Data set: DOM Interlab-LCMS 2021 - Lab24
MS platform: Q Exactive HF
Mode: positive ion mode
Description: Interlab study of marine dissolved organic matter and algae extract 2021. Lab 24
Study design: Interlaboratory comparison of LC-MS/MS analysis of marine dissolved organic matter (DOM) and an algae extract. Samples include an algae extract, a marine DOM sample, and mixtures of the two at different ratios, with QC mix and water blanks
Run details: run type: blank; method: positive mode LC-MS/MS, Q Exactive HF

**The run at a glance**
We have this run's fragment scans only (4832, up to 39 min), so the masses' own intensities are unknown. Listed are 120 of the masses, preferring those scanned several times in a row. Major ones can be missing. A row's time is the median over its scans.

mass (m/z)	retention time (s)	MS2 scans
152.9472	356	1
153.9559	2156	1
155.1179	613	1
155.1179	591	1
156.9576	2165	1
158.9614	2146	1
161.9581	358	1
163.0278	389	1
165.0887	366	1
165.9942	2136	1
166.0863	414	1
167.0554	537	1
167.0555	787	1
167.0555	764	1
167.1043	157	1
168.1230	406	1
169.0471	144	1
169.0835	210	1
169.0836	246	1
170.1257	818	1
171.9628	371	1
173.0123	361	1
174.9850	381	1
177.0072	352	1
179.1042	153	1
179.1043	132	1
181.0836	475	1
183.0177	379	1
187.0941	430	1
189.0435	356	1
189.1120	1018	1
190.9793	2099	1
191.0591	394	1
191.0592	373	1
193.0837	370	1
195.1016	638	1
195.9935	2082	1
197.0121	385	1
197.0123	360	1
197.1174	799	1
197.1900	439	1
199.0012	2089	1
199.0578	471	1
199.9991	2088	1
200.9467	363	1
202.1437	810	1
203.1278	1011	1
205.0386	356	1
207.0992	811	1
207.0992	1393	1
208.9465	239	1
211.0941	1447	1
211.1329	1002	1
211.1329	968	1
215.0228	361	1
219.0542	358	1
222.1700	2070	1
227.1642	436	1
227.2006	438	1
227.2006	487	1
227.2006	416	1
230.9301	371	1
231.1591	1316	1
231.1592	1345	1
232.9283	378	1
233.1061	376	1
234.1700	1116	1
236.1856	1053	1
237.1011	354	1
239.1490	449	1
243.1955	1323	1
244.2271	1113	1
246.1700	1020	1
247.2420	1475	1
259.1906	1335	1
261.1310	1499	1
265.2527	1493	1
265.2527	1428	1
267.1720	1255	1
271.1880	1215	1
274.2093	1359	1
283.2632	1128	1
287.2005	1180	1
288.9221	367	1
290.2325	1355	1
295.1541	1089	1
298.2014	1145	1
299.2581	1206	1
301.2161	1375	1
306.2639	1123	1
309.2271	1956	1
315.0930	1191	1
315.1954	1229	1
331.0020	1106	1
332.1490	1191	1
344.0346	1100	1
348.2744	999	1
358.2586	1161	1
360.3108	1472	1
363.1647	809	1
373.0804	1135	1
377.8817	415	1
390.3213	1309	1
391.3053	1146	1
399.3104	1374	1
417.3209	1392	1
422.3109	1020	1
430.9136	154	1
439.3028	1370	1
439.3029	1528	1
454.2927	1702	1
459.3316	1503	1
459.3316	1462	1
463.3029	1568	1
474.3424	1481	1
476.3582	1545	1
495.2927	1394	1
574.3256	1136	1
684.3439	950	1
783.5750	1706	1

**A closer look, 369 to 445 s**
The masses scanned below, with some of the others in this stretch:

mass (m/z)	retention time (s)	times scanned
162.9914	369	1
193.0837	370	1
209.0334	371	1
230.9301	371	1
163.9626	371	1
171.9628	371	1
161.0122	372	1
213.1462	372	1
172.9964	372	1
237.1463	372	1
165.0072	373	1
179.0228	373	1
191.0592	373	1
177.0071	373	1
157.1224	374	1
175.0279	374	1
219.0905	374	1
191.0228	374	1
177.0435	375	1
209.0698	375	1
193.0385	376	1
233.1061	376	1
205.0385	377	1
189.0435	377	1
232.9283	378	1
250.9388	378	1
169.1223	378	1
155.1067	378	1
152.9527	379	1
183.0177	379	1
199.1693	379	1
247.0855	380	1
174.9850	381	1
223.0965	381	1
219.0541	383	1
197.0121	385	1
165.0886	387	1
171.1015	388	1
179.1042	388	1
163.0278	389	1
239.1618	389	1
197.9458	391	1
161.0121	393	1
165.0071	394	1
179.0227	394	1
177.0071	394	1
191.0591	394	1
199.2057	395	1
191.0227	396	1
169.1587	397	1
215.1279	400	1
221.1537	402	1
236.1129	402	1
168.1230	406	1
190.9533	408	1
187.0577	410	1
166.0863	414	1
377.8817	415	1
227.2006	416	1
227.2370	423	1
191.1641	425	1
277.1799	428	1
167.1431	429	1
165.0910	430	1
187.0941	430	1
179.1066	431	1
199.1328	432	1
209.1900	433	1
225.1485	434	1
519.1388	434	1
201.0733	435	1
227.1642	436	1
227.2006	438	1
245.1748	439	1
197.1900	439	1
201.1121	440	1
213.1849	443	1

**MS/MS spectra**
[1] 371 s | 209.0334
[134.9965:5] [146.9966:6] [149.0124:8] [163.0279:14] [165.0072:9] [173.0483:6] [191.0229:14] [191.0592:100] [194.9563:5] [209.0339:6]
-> Reads as metal adduct ion.

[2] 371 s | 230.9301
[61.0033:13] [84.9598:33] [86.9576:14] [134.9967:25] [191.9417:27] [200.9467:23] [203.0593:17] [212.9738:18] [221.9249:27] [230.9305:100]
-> Reads as inorganic or metal-containing ion.

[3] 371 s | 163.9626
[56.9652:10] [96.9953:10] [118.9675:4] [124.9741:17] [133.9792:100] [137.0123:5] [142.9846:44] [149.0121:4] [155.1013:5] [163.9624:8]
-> Reads as inorganic or metal-containing ion.

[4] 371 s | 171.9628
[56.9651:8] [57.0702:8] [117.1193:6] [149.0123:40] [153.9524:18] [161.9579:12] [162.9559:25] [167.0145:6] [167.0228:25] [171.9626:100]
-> Neutral losses: H2O to 153.9524. No formula scored well. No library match.

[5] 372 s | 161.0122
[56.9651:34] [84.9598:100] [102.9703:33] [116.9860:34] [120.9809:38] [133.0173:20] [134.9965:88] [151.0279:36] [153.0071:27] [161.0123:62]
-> Reads as calcium adduct ion (CaC4H9O4+).

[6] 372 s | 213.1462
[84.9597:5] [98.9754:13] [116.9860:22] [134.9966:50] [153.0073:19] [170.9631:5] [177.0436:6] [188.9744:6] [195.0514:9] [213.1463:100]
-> Ion formula probably C10H22NaO3+. This ion alone may not settle the call.

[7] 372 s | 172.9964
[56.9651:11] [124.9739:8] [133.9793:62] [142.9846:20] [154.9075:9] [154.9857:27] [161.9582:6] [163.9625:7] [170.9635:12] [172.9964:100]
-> Reads as inorganic or metal-containing ion.

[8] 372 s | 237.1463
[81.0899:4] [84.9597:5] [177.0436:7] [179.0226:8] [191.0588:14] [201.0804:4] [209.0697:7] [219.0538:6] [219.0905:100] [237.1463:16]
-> Ion formula C12H22NaO3+; adduct and structure open. This ion alone may not settle the call.

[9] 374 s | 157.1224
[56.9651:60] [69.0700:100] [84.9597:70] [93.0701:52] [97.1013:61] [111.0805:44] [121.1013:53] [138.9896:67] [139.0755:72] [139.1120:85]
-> Ion C9H17O2+, likely [M+H]+ of C9H16O2; structure open.
Peak formulas, by exact mass: 139.1120: C9H15O+ | 121.1013: C9H13+ | 111.0805: C7H11O+ | 97.1013: C7H13+ | 93.0701: C7H9+ | 69.0700: C5H9+
Ranked candidates for C9H16O2 [M+H]+: 0.25 Hept-trans-2-en-1-yl acetate, CCCCC=CCOC(C)=O | 0.08 Allyl hexanoate, C=CCOC(=O)CCCCC | 0.05 hex-2-en-1-yl propanoate, CCCC=CCOC(=O)CC | 0.04 Delta-nonalactone, CCCCC1CCCC(=O)O1 | 0.58 other

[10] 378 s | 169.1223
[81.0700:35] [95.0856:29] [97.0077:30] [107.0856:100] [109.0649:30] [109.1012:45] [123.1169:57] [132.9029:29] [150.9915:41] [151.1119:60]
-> Ion C10H17O2+, likely [M+H]+ of C10H16O2; structure open.
Peak formulas, by exact mass: 151.1119: C10H15O+ | 123.1169: C9H15+ | 109.1012: C8H13+ | 109.0649: C7H9O+ | 107.0856: C8H11+ | 95.0856: C7H11+ | 81.0700: C6H9+

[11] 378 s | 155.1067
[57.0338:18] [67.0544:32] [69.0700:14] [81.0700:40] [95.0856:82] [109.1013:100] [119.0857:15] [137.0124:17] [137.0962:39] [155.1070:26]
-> Ion C9H15O2+, likely [M+H]+ of C9H14O2; structure open.
Peak formulas, by exact mass: 155.1070: C9H15O2+ (precursor) | 137.0962: C9H13O+ | 119.0857: C9H11+ | 109.1013: C8H13+ | 95.0856: C7H11+ | 81.0700: C6H9+ | 69.0700: C5H9+ | 67.0544: C5H7+ | 57.0338: C3H5O+
Ranked candidates for C9H14O2 [M+H]+: 0.18 5-pent-1-enyloxolan-2-one, CCCC=CC1CCC(=O)O1 | 0.82 other

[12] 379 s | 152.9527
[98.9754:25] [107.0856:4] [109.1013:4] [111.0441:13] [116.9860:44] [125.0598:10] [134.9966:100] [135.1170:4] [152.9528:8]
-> No formula scored well. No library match.

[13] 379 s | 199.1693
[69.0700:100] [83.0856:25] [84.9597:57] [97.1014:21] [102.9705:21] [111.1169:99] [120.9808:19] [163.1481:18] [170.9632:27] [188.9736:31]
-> Ion formula C12H23O2+; adduct and structure open.
Peak formulas, by exact mass: 163.1481: C12H19+ | 111.1169: C8H15+ | 97.1014: C7H13+ | 83.0856: C6H11+ | 69.0700: C5H9+
Ranked candidates: 0.16 CC(C)C(=O)OCC(C)(C)C(O)C(C)C as [M+H-H2O]+ | 0.07 (1-hydroxy-2,2,4-trimethylpentan-3-yl) 2-methylpropanoate, CC(C)C(=O)OC(C(C)C)C(C)(C)CO as [M+H-H2O]+ | 0.04 [(Z)-oct-5-enyl] 2-methylpropanoate, CCC=CCCCCOC(=O)C(C)C as [M+H]+ | 0.73 other

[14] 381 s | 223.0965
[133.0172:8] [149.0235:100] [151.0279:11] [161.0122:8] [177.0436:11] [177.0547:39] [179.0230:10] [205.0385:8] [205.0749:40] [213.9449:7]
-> Ion C12H15O4+, likely [M+H]+ of C12H14O4; structure open.
Peak formulas, by exact mass: 177.0547: C10H9O3+ | 149.0235: C8H5O3+
Ranked candidates for C12H14O4 [M+H]+: 0.35 Diethyl phthalate, CCOC(=O)c1ccccc1C(=O)OCC | 0.65 other

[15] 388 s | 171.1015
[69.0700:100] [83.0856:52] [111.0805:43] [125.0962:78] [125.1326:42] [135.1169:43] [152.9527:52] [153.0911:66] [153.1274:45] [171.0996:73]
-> Ion formula C9H15O3+; adduct and structure open.
Peak formulas, by exact mass: 153.0911: C9H13O2+ | 125.0962: C8H13O+ | 111.0805: C7H11O+ | 83.0856: C6H11+ | 69.0700: C5H9+

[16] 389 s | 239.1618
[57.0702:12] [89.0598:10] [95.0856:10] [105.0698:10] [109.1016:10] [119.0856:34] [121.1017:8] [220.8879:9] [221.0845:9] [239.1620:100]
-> Ion formula C12H24NaO3+; adduct and structure open. This ion alone may not settle the call.
Peak formulas, by exact mass: 239.1620: C12H24NaO3+ (precursor) | 121.1017: C9H13+ | 119.0856: C9H11+ | 109.1016: C8H13+ | 105.0698: C8H9+ | 95.0856: C7H11+ | 57.0702: C4H9+

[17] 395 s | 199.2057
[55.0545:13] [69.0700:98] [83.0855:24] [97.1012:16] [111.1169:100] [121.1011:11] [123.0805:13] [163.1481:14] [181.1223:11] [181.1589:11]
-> Ion C13H27O+, likely [M+H]+ of C13H26O; structure open.
Peak formulas, by exact mass: 111.1169: C8H15+ | 97.1012: C7H13+ | 83.0855: C6H11+ | 69.0700: C5H9+ | 55.0545: C4H7+

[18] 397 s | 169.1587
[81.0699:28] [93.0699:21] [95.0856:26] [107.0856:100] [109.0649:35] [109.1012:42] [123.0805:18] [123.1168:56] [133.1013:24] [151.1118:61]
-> Ion C11H21O+, likely [M+H]+ of C11H20O; structure open.
Peak formulas, by exact mass: 123.1168: C9H15+ | 109.1012: C8H13+ | 107.0856: C8H11+ | 95.0856: C7H11+ | 81.0699: C6H9+

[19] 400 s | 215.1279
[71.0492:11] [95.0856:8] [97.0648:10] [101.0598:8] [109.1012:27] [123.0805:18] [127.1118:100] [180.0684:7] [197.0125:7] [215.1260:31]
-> Ion C11H19O4+, likely [M+H]+ of C11H18O4; structure open.
Peak formulas, by exact mass: 215.1260: C11H19O4+ (precursor) | 127.1118: C8H15O+ | 123.0805: C8H11O+ | 109.1012: C8H13+ | 101.0598: C5H9O2+ | 97.0648: C6H9O+ | 95.0856: C7H11+ | 71.0492: C4H7O+

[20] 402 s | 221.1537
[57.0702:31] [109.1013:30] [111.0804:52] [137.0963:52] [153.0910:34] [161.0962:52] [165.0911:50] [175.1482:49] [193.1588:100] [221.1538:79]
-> Ion formula C14H21O2+; adduct and structure open.
Peak formulas, by exact mass: 221.1538: C14H21O2+ (precursor) | 193.1588: C13H21O+ | 175.1482: C13H19+ | 165.0911: C10H13O2+ | 161.0962: C11H13O+ | 153.0910: C9H13O2+ | 137.0963: C9H13O+ | 111.0804: C7H11O+ | 109.1013: C8H13+ | 57.0702: C4H9+

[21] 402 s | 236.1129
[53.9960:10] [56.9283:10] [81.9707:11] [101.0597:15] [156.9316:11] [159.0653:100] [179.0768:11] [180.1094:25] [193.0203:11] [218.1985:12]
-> Ion formula C9H18NO6+; adduct and structure open. This ion alone may not settle the call.
Peak formulas, by exact mass: 159.0653: C7H11O4+ | 101.0597: C5H9O2+

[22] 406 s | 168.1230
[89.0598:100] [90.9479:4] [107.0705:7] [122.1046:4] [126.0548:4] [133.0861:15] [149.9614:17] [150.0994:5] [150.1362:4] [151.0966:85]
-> Ion C6H18NO4+, likely [M+NH4]+ of C6H14O4; structure open. Class: Organooxygen compounds.
Peak formulas, by exact mass: 151.0966: C6H15O4+ | 133.0861: C6H13O3+ | 107.0705: C4H11O3+ | 89.0598: C4H9O2+
Ranked candidates for C6H14O4 [M+NH4]+: 0.47 Triethylene glycol, OCCOCCOCCO | 0.53 other

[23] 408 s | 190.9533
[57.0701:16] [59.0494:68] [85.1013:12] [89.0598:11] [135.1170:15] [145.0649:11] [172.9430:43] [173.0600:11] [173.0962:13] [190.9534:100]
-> Neutral losses: H2O to 172.9430. No formula scored well. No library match.

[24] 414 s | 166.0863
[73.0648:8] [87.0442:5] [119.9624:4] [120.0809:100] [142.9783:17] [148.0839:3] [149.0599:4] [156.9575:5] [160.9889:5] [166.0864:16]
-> Ion formula C9H12NO2+; adduct and structure open.
Peak formulas, by exact mass: 166.0864: C9H12NO2+ (precursor) | 120.0809: C8H10N+ | 87.0442: C4H7O2+ | 73.0648: C4H9O+
Ranked candidates: 0.29 Cinnamic acid, O=C(O)C=Cc1ccccc1 as [M+NH4]+ | 0.09 Phenylalanine, NC(Cc1ccccc1)C(=O)O as [M+H]+ | 0.62 other

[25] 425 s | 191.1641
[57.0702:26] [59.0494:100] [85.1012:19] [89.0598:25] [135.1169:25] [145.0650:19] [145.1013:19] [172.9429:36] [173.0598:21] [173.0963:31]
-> Ion formula probably C10H23O3+.
Peak formulas, by exact mass: 89.0598: C4H9O2+ | 85.1012: C6H13+ | 59.0494: C3H7O+ | 57.0702: C4H9+

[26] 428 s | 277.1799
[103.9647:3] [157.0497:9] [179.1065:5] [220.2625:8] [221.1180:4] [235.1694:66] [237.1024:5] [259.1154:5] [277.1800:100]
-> Ion C17H25O3+, likely [M+H]+ of C17H24O3; structure open.
Peak formulas, by exact mass: 277.1800: C17H25O3+ (precursor) | 235.1694: C15H23O2+ | 221.1180: C13H17O3+ | 179.1065: C11H15O2+
Ranked candidates for C17H24O3 [M+H]+: 0.09 (3,6-ditert-butyl-2-formylphenyl) acetate, CC(=O)Oc1c(C(C)(C)C)ccc(C(C)(C)C)c1C=O | 0.04 (2,6-ditert-butyl-4-formylphenyl) acetate, CC(=O)Oc1c(C(C)(C)C)cc(C=O)cc1C(C)(C)C | 0.03 CC(=O)OC=C1C=C(C(C)(C)C)C(=O)C(C(C)(C)C)=C1 | 0.84 other

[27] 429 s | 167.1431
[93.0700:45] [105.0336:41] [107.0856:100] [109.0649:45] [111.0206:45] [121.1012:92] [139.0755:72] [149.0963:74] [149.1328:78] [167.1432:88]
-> Ion formula C11H19O+; adduct and structure open.
Peak formulas, by exact mass: 167.1432: C11H19O+ (precursor) | 149.1328: C11H17+ | 121.1012: C9H13+ | 109.0649: C7H9O+ | 107.0856: C8H11+ | 93.0700: C7H9+

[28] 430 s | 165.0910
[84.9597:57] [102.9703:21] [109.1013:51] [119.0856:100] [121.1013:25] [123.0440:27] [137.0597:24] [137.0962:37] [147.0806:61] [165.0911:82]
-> Ion formula C10H13O2+; adduct and structure open.
Peak formulas, by exact mass: 165.0911: C10H13O2+ (precursor) | 147.0806: C10H11O+ | 137.0962: C9H13O+ | 137.0597: C8H9O2+ | 123.0440: C7H7O2+ | 121.1013: C9H13+ | 119.0856: C9H11+ | 109.1013: C8H13+

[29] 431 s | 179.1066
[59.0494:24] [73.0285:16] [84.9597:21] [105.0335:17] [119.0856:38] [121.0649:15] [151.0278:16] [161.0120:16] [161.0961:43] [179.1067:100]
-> Ion C11H15O2+, likely [M+H]+ of C11H14O2; structure open.
Peak formulas, by exact mass: 179.1067: C11H15O2+ (precursor) | 161.0961: C11H13O+ | 121.0649: C8H9O+ | 119.0856: C9H11+ | 105.0335: C7H5O+ | 73.0285: C3H5O2+ | 59.0494: C3H7O+

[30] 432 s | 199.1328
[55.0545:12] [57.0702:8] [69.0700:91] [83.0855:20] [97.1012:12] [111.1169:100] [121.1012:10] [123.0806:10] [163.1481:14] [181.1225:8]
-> Ion formula C11H19O3+; adduct and structure open.
Peak formulas, by exact mass: 181.1225: C11H17O2+ | 123.0806: C8H11O+ | 121.1012: C9H13+ | 111.1169: C8H15+ | 97.1012: C7H13+ | 83.0855: C6H11+ | 69.0700: C5H9+ | 57.0702: C4H9+ | 55.0545: C4H7+

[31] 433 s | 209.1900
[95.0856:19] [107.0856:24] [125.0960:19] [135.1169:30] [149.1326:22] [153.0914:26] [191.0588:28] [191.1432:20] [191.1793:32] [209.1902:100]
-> Ion formula C14H25O+; adduct and structure open.
Peak formulas, by exact mass: 209.1902: C14H25O+ (precursor) | 191.1793: C14H23+ | 149.1326: C11H17+ | 135.1169: C10H15+ | 125.0960: C8H13O+ | 107.0856: C8H11+ | 95.0856: C7H11+

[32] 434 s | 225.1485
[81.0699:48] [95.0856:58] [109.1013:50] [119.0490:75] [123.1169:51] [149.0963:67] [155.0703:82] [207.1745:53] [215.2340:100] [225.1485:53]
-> Ion C13H21O3+, likely [M+H]+ of C13H20O3; structure open.
Peak formulas, by exact mass: 225.1485: C13H21O3+ (precursor) | 155.0703: C8H11O3+ | 149.0963: C10H13O+ | 123.1169: C9H15+ | 119.0490: C8H7O+ | 109.1013: C8H13+ | 95.0856: C7H11+ | 81.0699: C6H9+

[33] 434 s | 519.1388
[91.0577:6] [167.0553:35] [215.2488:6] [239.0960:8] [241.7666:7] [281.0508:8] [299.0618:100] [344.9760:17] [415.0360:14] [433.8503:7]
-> Reads as siloxane background ion.

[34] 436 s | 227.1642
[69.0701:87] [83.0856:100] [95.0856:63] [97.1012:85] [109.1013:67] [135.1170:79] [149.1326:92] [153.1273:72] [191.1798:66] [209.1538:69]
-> Ion C13H23O3+, likely [M+H]+ of C13H22O3; structure open.
Peak formulas, by exact mass: 209.1538: C13H21O2+ | 153.1273: C10H17O+ | 149.1326: C11H17+ | 135.1170: C10H15+ | 109.1013: C8H13+ | 97.1012: C7H13+ | 95.0856: C7H11+ | 83.0856: C6H11+ | 69.0701: C5H9+

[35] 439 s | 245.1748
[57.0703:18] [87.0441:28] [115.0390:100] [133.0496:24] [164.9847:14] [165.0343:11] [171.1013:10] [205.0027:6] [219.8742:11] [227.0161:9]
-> Ion C13H25O4+, likely [M+H]+ of C13H24O4; structure open. Class: Fatty Acyls.
Peak formulas, by exact mass: 171.1013: C9H15O3+ | 133.0496: C5H9O4+ | 115.0390: C5H7O3+ | 87.0441: C4H7O2+ | 57.0703: C4H9+

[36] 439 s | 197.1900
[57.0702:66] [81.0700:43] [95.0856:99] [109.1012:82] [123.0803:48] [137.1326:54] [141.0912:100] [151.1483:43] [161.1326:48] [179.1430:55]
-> Ion C13H25O+, likely [M+H]+ of C13H24O; structure open.
Peak formulas, by exact mass: 151.1483: C11H19+ | 137.1326: C10H17+ | 109.1012: C8H13+ | 95.0856: C7H11+ | 81.0700: C6H9+ | 57.0702: C4H9+

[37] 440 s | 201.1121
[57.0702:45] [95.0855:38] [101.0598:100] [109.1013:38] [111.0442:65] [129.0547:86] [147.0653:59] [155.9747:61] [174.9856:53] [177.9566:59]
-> Ion formula C10H17O4+; adduct and structure open.
Peak formulas, by exact mass: 147.0653: C6H11O4+ | 129.0547: C6H9O3+ | 111.0442: C6H7O2+ | 109.1013: C8H13+ | 101.0598: C5H9O2+ | 95.0855: C7H11+ | 57.0702: C4H9+

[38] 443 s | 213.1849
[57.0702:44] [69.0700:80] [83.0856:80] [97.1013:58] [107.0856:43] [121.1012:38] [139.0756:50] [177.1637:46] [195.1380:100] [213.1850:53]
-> Ion C13H25O2+, likely [M+H]+ of C13H24O2; structure open.
Peak formulas, by exact mass: 213.1850: C13H25O2+ (precursor) | 177.1637: C13H21+ | 107.0856: C8H11+ | 97.1013: C7H13+ | 83.0856: C6H11+ | 69.0700: C5H9+ | 57.0702: C4H9+

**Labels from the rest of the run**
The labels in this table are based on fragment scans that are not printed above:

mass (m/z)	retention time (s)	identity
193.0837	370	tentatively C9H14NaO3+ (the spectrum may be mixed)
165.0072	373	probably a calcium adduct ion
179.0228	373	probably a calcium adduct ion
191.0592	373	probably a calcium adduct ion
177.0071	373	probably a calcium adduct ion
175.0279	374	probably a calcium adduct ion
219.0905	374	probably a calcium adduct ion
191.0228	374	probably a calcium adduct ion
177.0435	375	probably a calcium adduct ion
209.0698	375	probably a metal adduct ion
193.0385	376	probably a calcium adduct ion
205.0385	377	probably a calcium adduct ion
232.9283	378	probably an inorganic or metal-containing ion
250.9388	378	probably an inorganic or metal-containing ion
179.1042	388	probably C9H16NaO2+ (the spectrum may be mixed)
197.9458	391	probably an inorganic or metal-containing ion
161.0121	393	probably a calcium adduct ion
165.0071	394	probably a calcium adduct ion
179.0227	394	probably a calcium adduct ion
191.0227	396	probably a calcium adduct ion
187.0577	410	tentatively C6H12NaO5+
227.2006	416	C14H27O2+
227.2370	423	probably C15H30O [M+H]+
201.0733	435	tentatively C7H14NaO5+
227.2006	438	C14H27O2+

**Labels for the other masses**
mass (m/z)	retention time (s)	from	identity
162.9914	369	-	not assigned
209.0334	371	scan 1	probably a metal adduct ion
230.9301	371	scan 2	probably an inorganic or metal-containing ion
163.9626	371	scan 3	probably an inorganic or metal-containing ion
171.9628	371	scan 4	not assigned
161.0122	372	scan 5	probably a calcium adduct ion
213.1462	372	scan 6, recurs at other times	tentatively C10H22NaO3+ (perhaps background, or a peak's tail)
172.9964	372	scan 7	probably an inorganic or metal-containing ion
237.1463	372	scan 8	probably C12H22NaO3+
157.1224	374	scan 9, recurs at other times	probably C9H16O2 [M+H]+ (perhaps background, or a peak's tail)
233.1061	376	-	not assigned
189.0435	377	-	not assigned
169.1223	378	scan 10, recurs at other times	probably C10H16O2 [M+H]+ (perhaps background, or a peak's tail)
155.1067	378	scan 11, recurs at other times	probably C9H14O2 [M+H]+ (perhaps background, or a peak's tail)
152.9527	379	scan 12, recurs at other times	not assigned (perhaps background, or a peak's tail)
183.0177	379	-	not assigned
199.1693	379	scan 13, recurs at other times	C12H23O2+ (perhaps background, or a peak's tail)
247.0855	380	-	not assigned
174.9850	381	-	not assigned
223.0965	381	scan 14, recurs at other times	probably C12H14O4 [M+H]+ (perhaps background, or a peak's tail)
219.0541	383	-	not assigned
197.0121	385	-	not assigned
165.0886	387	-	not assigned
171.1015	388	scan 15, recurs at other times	C9H15O3+ (perhaps background, or a peak's tail)
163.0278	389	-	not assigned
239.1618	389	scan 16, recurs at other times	probably C12H24NaO3+ (perhaps background, or a peak's tail)
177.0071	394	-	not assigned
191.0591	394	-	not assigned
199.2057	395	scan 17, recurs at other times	probably C13H26O [M+H]+ (perhaps background, or a peak's tail)
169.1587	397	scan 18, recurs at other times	probably C11H20O [M+H]+ (perhaps background, or a peak's tail)
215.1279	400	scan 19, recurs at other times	probably C11H18O4 [M+H]+ (perhaps background, or a peak's tail)
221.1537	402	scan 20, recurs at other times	C14H21O2+ (perhaps background, or a peak's tail)
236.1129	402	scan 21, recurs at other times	probably C9H18NO6+ (perhaps background, or a peak's tail)
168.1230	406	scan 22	probably C6H14O4 [M+NH4]+
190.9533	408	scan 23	not assigned
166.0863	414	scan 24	C9H12NO2+
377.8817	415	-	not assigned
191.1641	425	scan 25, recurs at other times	tentatively C10H23O3+ (perhaps background, or a peak's tail)
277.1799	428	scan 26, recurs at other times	probably C17H24O3 [M+H]+ (perhaps background, or a peak's tail)
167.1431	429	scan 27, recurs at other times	C11H19O+ (perhaps background, or a peak's tail)
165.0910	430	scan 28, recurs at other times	C10H13O2+ (perhaps background, or a peak's tail)
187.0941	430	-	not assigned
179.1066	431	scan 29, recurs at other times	probably C11H14O2 [M+H]+ (perhaps background, or a peak's tail)
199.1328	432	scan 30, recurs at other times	C11H19O3+ (perhaps background, or a peak's tail)
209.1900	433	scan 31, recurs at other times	C14H25O+ (perhaps background, or a peak's tail)
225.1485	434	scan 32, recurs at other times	probably C13H20O3 [M+H]+ (perhaps background, or a peak's tail)
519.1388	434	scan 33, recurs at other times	probably a siloxane background ion (perhaps background, or a peak's tail)
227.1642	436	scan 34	probably C13H22O3 [M+H]+
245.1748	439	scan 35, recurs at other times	probably C13H24O4 [M+H]+ (perhaps background, or a peak's tail)
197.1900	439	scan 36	probably C13H24O [M+H]+
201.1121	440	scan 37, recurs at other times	C10H17O4+ (perhaps background, or a peak's tail)
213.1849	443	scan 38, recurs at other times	probably C13H24O2 [M+H]+ (perhaps background, or a peak's tail)